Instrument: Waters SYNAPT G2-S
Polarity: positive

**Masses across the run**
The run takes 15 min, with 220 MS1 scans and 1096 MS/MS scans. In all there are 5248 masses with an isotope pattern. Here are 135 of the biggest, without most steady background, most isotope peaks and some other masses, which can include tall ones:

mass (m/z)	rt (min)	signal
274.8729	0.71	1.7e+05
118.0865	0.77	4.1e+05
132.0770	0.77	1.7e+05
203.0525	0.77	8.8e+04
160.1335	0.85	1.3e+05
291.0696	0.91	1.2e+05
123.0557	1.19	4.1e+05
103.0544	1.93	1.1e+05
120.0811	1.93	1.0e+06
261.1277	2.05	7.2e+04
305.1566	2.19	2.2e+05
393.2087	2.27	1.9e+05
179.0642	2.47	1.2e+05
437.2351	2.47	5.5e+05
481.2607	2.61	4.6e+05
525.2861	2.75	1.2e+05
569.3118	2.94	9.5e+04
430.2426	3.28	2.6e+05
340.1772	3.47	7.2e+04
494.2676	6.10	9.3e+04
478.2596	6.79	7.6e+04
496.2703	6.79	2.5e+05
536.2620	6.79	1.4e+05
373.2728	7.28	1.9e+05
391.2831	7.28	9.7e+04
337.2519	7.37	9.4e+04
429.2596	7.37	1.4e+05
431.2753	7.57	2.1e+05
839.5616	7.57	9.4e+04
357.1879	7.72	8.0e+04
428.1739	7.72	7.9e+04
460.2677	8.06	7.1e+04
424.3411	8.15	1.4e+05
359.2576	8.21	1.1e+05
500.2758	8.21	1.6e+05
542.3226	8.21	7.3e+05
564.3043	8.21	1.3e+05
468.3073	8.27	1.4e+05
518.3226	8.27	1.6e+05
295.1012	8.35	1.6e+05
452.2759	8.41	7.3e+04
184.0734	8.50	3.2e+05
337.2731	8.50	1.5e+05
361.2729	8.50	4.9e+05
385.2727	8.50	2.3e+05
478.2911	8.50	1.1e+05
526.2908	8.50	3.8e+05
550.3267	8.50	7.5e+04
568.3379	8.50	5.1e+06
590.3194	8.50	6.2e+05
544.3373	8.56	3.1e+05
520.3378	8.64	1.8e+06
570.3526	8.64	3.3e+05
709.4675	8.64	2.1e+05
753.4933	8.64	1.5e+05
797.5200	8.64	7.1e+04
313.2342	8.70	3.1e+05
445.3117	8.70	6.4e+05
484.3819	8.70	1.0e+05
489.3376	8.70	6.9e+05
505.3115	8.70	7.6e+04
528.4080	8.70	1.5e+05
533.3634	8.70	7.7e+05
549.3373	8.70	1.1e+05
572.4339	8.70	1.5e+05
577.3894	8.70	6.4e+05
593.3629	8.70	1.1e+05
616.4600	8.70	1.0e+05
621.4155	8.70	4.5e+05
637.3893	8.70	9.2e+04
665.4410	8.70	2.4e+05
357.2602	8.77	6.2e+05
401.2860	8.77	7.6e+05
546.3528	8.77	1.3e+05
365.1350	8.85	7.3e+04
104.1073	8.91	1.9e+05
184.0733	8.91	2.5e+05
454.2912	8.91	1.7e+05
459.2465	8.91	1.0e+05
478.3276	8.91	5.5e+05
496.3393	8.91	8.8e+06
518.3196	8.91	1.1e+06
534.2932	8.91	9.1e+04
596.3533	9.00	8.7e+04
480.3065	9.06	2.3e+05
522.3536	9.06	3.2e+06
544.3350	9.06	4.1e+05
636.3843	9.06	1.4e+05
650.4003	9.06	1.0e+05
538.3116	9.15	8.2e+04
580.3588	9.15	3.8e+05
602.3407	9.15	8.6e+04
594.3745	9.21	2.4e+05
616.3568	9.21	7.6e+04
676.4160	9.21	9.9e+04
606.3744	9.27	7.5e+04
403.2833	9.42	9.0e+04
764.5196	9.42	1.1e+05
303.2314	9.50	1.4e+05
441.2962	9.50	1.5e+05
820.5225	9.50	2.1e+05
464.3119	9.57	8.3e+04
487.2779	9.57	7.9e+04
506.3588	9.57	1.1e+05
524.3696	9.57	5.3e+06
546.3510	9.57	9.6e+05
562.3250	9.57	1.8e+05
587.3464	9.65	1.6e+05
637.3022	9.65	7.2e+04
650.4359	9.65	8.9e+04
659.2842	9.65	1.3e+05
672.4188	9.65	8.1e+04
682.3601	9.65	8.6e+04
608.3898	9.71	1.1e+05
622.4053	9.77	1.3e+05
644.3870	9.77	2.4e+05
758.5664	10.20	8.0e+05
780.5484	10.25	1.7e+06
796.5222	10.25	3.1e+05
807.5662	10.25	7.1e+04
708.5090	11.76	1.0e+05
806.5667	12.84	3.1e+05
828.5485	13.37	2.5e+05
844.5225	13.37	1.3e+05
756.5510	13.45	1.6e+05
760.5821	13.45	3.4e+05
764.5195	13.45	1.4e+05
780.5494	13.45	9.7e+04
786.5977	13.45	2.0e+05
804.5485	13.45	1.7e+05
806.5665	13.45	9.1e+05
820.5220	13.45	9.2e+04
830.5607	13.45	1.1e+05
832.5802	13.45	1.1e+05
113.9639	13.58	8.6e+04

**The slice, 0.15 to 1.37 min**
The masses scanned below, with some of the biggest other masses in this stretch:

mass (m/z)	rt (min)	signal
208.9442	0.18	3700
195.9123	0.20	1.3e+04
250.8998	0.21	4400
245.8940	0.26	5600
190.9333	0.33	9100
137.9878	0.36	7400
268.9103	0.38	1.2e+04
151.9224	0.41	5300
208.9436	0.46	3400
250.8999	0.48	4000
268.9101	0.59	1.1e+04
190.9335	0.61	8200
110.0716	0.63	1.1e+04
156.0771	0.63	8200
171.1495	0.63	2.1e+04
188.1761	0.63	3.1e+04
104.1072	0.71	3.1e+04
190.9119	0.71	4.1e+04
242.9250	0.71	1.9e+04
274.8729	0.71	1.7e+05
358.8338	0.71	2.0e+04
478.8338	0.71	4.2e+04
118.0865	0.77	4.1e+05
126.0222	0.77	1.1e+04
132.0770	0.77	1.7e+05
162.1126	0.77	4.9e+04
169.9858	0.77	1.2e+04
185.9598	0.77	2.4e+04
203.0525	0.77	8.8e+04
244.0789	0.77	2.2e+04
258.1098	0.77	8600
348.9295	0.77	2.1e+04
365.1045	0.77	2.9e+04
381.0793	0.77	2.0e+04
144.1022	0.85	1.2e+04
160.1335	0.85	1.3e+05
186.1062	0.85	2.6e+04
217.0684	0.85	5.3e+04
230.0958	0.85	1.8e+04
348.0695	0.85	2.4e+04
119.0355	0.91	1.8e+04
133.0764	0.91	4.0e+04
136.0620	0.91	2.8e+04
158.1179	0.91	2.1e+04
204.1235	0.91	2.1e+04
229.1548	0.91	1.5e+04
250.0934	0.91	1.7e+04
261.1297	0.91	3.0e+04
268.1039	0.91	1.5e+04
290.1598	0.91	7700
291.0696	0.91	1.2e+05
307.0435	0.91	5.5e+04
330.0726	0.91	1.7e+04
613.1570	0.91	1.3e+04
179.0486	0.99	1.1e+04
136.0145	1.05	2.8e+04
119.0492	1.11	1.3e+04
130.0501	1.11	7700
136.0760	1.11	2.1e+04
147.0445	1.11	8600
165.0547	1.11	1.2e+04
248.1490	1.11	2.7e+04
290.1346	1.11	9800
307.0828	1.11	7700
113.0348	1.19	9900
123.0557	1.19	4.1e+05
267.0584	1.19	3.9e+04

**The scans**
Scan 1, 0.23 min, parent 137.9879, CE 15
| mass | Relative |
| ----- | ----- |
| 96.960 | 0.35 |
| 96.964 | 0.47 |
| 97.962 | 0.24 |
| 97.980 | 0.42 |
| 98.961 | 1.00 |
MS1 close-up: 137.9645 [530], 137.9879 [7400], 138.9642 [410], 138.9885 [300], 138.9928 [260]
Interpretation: Reads as inorganic or metal-containing ion.

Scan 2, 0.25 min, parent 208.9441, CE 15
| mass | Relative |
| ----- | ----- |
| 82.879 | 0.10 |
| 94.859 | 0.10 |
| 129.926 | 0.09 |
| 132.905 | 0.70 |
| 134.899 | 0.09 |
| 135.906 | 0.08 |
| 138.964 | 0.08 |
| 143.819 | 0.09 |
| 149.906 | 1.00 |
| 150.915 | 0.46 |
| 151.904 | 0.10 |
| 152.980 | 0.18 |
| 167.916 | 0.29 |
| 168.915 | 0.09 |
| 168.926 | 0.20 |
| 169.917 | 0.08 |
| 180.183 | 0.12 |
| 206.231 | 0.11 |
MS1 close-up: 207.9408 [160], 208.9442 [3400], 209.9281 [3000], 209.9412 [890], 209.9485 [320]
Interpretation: Reads as inorganic or metal-containing ion.

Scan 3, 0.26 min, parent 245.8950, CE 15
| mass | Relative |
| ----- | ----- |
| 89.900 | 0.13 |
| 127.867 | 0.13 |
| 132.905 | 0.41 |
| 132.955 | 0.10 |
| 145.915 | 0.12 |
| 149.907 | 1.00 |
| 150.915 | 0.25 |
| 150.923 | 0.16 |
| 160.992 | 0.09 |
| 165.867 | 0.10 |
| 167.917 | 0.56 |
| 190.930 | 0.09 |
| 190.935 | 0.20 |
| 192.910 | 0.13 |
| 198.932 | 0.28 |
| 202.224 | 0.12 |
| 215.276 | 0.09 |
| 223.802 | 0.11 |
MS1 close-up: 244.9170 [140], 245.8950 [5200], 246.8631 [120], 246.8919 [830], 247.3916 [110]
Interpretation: Reads as inorganic or metal-containing ion. This scan alone may not settle the call.

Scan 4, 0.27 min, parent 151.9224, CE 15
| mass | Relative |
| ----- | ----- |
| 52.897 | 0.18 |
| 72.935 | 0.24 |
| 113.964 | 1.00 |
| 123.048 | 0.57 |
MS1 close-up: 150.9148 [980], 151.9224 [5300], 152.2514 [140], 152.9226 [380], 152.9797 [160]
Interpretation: Reads as inorganic or metal-containing ion. This scan alone may not settle the call.

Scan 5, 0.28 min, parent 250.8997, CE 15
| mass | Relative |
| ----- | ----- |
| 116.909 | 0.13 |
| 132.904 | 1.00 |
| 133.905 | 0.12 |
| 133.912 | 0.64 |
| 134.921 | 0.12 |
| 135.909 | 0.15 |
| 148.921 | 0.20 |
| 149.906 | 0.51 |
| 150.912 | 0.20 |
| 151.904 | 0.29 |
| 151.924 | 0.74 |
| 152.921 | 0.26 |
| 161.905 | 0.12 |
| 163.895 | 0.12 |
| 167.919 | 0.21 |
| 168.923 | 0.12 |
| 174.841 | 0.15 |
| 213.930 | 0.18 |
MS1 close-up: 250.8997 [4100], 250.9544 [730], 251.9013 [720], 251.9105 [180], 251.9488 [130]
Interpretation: Reads as inorganic or metal-containing ion. This scan alone may not settle the call.

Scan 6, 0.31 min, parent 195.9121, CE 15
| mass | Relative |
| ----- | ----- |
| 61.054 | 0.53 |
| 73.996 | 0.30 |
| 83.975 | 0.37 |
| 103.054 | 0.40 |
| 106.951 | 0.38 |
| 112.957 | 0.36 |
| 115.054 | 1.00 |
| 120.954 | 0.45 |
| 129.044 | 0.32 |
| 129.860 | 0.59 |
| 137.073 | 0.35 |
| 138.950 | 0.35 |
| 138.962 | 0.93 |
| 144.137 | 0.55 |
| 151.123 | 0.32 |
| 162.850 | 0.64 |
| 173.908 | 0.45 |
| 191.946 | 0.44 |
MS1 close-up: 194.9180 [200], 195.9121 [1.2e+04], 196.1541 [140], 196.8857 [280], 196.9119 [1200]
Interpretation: No confident match or formula.

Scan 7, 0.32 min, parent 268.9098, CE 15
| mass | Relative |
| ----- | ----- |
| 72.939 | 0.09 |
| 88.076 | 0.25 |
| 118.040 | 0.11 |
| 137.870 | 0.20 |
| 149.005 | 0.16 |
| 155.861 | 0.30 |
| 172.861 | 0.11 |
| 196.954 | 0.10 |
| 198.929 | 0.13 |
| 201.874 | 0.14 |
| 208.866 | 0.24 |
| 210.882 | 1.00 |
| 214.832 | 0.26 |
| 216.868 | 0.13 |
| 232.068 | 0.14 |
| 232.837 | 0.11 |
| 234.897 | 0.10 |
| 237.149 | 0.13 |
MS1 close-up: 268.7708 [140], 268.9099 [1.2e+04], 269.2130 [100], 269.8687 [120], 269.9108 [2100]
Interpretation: Unknown.

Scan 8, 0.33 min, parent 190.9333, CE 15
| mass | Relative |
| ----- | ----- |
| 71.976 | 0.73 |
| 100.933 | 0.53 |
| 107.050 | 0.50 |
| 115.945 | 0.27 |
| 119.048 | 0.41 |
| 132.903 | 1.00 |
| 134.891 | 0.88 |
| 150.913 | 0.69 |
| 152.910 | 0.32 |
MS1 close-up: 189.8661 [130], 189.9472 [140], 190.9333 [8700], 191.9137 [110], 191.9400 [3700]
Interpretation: Reads as inorganic or metal-containing ion. This scan alone may not settle the call.

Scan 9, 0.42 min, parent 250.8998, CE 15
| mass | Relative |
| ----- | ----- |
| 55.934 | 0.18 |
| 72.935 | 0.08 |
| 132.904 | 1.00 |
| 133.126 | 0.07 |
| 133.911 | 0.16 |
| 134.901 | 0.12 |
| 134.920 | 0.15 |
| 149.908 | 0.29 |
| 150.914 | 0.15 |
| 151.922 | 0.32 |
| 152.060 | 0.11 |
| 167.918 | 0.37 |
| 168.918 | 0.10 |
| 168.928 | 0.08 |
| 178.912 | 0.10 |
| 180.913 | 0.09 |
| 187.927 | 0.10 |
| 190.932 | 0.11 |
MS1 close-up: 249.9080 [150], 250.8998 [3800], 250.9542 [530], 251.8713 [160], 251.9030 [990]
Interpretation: Reads as inorganic or metal-containing ion. This scan alone may not settle the call.

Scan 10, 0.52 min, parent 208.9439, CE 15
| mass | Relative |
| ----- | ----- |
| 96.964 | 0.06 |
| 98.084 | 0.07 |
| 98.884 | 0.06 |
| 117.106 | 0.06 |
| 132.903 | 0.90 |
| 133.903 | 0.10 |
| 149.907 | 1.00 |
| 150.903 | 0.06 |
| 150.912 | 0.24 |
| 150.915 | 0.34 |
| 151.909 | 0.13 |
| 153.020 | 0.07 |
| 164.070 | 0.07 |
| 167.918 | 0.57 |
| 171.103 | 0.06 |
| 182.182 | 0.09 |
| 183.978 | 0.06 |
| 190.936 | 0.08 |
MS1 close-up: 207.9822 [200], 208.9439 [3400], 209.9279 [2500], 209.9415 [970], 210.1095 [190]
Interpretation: Reads as inorganic or metal-containing ion.

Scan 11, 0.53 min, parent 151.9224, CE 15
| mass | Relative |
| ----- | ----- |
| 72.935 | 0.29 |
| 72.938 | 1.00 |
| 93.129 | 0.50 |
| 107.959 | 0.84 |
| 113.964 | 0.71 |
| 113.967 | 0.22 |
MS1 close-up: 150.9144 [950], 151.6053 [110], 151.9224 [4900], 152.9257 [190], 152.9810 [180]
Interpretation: Reads as inorganic or metal-containing ion. This scan alone may not settle the call.

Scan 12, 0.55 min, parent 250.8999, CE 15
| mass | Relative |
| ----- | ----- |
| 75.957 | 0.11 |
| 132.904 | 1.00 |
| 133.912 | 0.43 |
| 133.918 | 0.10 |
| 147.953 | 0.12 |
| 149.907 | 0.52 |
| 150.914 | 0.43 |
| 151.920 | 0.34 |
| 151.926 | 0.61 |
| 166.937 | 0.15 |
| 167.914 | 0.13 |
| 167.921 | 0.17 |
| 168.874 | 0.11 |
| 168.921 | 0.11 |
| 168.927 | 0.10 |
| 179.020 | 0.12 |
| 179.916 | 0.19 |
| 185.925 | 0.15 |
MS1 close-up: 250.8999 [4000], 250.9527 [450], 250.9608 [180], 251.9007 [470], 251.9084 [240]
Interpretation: Reads as inorganic or metal-containing ion. This scan alone may not settle the call.

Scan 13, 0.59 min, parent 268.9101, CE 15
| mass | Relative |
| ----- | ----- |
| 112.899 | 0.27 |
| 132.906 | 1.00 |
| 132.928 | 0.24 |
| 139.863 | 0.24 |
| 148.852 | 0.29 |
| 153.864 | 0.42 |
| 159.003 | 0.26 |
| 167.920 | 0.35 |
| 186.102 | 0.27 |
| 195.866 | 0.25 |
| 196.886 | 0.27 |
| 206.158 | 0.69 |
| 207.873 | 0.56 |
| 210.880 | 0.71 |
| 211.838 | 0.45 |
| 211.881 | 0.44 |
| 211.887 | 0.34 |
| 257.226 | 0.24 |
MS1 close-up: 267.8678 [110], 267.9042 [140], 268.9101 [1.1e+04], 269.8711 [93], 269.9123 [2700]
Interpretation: Unknown.

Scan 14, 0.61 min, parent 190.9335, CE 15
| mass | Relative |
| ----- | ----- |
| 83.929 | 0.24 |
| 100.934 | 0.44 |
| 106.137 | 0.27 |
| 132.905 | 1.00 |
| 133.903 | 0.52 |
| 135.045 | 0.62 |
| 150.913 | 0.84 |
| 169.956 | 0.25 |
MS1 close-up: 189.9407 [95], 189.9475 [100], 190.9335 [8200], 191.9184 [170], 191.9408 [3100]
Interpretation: Reads as inorganic or metal-containing ion.

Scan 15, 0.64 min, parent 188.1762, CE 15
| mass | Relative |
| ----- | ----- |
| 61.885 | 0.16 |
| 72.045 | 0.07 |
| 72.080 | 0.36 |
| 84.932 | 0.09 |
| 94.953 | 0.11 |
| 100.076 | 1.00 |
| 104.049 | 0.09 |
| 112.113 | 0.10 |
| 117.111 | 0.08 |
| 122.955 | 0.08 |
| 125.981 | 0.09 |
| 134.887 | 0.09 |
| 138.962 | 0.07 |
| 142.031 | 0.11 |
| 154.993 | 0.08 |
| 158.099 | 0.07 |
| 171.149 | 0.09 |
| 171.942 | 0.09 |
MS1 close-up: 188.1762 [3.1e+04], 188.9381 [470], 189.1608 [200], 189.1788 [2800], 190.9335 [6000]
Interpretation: Tentatively N1-Acetylspermidine, CC(=O)NCCCNCCCCN (C9H21N3O, [M+H]+).
Fragment ions: 171.149 = C9H19N2O+; 112.113 = C7H14N+; 100.076 = C5H10NO+; 72.045 = C3H6NO+
Chance of each structure for C9H21N3O [M+H]+: N1-Acetylspermidine, CC(=O)NCCCNCCCCN: 0.58; none of these: 0.42

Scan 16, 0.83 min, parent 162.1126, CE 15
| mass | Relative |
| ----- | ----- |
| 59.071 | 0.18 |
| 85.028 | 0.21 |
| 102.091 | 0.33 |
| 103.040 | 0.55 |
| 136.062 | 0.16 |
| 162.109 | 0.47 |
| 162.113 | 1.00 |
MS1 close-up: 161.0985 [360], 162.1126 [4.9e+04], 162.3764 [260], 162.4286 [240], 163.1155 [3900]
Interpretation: The ion is C7H16NO3+.
Fragment ions: 162.113 = C7H16NO3+ precursor; 103.040 = C4H7O3+; 102.091 = C5H12NO+; 85.028 = C4H5O2+

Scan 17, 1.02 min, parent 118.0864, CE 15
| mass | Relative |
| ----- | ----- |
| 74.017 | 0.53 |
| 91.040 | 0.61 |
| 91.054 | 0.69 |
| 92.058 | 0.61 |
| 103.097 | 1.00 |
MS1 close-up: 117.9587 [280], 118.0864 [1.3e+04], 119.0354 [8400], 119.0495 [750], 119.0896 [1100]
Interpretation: Best ion formula, uncertain: C5H12NO2+. Much of the strong signal is not assigned to this ion.

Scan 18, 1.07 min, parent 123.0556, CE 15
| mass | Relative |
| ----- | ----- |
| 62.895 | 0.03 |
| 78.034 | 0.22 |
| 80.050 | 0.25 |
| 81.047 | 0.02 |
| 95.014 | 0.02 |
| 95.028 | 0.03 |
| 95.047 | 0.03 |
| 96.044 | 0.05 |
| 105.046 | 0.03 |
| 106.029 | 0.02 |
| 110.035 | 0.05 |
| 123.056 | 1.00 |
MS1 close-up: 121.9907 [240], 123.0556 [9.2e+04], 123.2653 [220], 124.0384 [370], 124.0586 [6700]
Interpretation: Likely Nicotinamide, NC(=O)c1cccnc1 (C6H6N2O, [M+H]+). Class: Pyridines and derivatives.
Fragment ions: 123.056 = C6H7N2O+ precursor; 106.029 = C6H4NO+; 96.044 = C5H6NO+; 80.050 = C5H6N+; 78.034 = C5H4N+
Chance of each structure for C6H6N2O [M+H]+: Nicotinamide, NC(=O)c1cccnc1: 0.87; none of these: 0.13

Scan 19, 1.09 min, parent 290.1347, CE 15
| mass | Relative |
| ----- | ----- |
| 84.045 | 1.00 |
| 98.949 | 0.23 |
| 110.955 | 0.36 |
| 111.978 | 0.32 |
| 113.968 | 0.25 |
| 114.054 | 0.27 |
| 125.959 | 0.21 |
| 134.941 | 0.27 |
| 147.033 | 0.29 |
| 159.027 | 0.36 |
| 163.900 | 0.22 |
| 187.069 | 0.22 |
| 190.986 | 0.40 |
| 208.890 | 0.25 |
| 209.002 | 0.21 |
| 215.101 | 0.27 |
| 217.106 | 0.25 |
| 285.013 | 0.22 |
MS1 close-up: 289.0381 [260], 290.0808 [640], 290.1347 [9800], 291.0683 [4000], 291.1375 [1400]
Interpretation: Not annotated.

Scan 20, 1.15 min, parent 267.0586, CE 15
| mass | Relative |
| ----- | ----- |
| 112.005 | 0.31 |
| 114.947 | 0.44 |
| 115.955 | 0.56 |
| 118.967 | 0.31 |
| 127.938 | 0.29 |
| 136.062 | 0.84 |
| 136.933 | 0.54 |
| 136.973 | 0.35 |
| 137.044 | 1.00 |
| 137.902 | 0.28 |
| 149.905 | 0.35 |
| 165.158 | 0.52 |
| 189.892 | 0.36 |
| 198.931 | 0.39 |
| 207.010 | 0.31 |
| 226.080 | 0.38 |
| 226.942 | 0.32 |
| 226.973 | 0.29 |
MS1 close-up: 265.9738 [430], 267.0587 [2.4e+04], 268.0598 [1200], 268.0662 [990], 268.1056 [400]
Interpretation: No confident match or formula.

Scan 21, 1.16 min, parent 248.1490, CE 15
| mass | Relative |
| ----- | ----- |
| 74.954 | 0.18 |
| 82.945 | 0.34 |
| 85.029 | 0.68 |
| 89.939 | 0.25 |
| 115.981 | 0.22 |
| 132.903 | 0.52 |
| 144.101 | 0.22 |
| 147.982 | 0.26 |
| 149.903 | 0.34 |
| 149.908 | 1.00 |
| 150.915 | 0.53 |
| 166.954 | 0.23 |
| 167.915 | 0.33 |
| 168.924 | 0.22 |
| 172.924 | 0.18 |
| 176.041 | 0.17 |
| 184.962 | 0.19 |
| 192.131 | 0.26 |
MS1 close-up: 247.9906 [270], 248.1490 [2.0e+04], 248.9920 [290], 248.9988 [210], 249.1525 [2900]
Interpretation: Fragments are those of a acylcarnitine. Mass fits CAR 4:0;O, C11H21NO5, as [M+H]+.
Fragment ions: 85.029 = C4H5O2+

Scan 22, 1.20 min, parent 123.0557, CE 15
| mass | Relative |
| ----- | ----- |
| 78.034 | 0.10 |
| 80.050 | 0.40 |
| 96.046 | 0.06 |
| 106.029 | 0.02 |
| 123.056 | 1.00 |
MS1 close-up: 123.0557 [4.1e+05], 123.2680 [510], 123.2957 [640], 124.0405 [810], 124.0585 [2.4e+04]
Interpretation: Likely Nicotinamide, NC(=O)c1cccnc1 (C6H6N2O, [M+H]+). Class: Pyridines and derivatives. This scan alone may not settle the call.
Fragment ions: 123.056 = C6H7N2O+ precursor; 106.029 = C6H4NO+; 80.050 = C5H6N+; 78.034 = C5H4N+
Chance of each structure for C6H6N2O [M+H]+: Nicotinamide, NC(=O)c1cccnc1: 0.81; none of these: 0.19

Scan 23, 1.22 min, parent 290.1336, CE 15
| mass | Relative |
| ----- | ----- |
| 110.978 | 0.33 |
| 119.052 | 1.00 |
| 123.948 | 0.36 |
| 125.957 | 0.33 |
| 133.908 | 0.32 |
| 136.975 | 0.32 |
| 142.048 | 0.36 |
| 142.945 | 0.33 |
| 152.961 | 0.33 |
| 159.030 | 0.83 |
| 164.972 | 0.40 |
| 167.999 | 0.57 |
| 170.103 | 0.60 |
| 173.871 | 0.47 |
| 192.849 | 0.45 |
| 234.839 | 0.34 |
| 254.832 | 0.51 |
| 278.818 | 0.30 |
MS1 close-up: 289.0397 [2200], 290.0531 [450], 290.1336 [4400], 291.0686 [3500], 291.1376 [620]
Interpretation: Unassigned.

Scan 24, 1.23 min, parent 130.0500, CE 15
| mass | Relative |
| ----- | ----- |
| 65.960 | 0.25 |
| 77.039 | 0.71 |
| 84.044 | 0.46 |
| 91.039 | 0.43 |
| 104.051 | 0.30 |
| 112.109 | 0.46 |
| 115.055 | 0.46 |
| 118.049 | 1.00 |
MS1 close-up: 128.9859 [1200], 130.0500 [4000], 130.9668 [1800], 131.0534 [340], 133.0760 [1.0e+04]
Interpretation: C5H8NO3+; most likely C5H7NO3 as [M+H]+. No structure assigned. Much of the strong signal is not assigned to this ion.

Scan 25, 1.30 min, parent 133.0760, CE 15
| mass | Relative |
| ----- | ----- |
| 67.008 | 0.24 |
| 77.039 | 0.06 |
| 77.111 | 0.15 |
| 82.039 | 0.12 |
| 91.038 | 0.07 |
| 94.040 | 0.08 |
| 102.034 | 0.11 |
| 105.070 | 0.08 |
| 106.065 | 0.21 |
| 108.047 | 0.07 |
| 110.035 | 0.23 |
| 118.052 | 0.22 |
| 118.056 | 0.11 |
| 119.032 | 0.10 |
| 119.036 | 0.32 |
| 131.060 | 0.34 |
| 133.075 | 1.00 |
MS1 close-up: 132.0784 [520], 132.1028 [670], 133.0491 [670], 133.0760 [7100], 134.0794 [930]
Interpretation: Neutral losses: HCN to 106.065, CH5N to 102.034.

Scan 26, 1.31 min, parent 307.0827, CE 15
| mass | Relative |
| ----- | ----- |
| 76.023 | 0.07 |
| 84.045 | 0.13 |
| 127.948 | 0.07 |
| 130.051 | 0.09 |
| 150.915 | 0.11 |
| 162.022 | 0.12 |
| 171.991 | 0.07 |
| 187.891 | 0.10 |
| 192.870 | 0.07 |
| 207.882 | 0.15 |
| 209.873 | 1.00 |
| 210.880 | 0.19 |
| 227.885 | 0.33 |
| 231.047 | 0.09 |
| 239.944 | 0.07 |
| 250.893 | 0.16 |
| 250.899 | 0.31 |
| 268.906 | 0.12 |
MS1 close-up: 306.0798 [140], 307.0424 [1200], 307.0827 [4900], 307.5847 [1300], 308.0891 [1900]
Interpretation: Unassigned.

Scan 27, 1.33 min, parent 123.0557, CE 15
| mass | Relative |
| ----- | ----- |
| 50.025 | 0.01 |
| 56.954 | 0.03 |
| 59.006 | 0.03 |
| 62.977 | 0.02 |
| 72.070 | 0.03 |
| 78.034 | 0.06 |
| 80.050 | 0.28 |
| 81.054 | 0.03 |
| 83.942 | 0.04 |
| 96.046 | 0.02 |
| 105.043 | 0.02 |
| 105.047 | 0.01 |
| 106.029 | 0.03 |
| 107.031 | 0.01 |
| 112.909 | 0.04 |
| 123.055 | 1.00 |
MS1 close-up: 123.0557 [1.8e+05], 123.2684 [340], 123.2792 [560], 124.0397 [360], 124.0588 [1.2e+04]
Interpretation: Nicotinamide, NC(=O)c1cccnc1; C6H6N2O, [M+H]+. No standard was run. Class: Pyridines and derivatives. This scan alone may not settle the call.
Fragment ions: 123.055 = C6H7N2O+ precursor; 106.029 = C6H4NO+; 80.050 = C5H6N+; 78.034 = C5H4N+
Chance of each structure for C6H6N2O [M+H]+: Nicotinamide, NC(=O)c1cccnc1: 0.93; none of these: 0.07

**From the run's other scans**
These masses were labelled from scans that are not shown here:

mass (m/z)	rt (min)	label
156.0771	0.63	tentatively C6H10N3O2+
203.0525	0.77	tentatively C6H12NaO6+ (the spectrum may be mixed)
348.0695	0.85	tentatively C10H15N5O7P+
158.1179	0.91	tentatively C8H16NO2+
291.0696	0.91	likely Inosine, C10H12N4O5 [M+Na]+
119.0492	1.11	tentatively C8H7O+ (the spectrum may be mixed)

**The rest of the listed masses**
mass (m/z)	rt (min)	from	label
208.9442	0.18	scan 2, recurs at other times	probably an inorganic or metal-containing ion (perhaps background, or a peak's tail)
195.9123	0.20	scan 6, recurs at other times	unlabelled (perhaps background, or a peak's tail)
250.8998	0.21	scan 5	probably an inorganic or metal-containing ion
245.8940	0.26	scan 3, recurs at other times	probably an inorganic or metal-containing ion (perhaps background, or a peak's tail)
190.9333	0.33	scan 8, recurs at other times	probably an inorganic or metal-containing ion (perhaps background, or a peak's tail)
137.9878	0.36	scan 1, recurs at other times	probably an inorganic or metal-containing ion (perhaps background, or a peak's tail)
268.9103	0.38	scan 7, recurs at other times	unlabelled (perhaps background, or a peak's tail)
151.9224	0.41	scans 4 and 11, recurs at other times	probably an inorganic or metal-containing ion (perhaps background, or a peak's tail)
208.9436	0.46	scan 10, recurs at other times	probably an inorganic or metal-containing ion (perhaps background, or a peak's tail)
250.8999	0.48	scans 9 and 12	probably an inorganic or metal-containing ion
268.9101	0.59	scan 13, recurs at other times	unlabelled (perhaps background, or a peak's tail)
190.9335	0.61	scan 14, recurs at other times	probably an inorganic or metal-containing ion (perhaps background, or a peak's tail)
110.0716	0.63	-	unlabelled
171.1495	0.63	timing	probably [M+H-NH3]+ of the molecule that gives 188.1761 (tentatively N1-Acetylspermidine)
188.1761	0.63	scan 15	tentatively N1-Acetylspermidine, C9H21N3O [M+H]+
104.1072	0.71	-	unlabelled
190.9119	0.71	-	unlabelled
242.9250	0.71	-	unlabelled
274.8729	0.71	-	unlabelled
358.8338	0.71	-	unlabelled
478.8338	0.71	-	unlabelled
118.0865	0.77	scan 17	tentatively C5H12NO2+ (the spectrum may be mixed)
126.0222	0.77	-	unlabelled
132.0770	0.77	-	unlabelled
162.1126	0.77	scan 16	C7H16NO3+
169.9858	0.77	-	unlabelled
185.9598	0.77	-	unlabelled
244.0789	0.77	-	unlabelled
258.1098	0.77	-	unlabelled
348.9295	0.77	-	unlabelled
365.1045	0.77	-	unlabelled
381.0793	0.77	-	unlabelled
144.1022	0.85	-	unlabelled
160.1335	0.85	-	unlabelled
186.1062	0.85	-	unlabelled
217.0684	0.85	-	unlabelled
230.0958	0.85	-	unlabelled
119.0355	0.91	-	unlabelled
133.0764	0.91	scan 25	unlabelled
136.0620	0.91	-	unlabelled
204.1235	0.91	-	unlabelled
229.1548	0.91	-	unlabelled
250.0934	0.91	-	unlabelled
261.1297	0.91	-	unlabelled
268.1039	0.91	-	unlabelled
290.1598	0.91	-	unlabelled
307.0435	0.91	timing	probably [M+K]+ of the molecule that gives 291.0696 (likely Inosine)
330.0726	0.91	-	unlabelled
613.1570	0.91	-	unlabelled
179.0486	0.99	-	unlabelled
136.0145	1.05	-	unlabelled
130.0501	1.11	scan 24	probably C5H7NO3 [M+H]+ (the spectrum may be mixed)
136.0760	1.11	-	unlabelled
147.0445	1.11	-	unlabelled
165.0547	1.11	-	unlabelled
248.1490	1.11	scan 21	CAR 4:0;O, C11H21NO5 [M+H]+
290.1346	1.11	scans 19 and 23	unlabelled
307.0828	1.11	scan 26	unlabelled
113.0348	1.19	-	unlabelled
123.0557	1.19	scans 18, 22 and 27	likely Nicotinamide, C6H6N2O [M+H]+
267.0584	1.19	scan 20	unlabelled

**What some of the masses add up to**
- At 0.63 min, 2 masses probably come from one molecule, tentatively N1-Acetylspermidine (C9H21N3O): 188.1761 [M+H]+ and 171.1495 [M+H-NH3]+.
- At 0.91 min, 2 masses probably come from one molecule, likely Inosine (C10H12N4O5): 291.0696 [M+Na]+ and 307.0435 [M+K]+.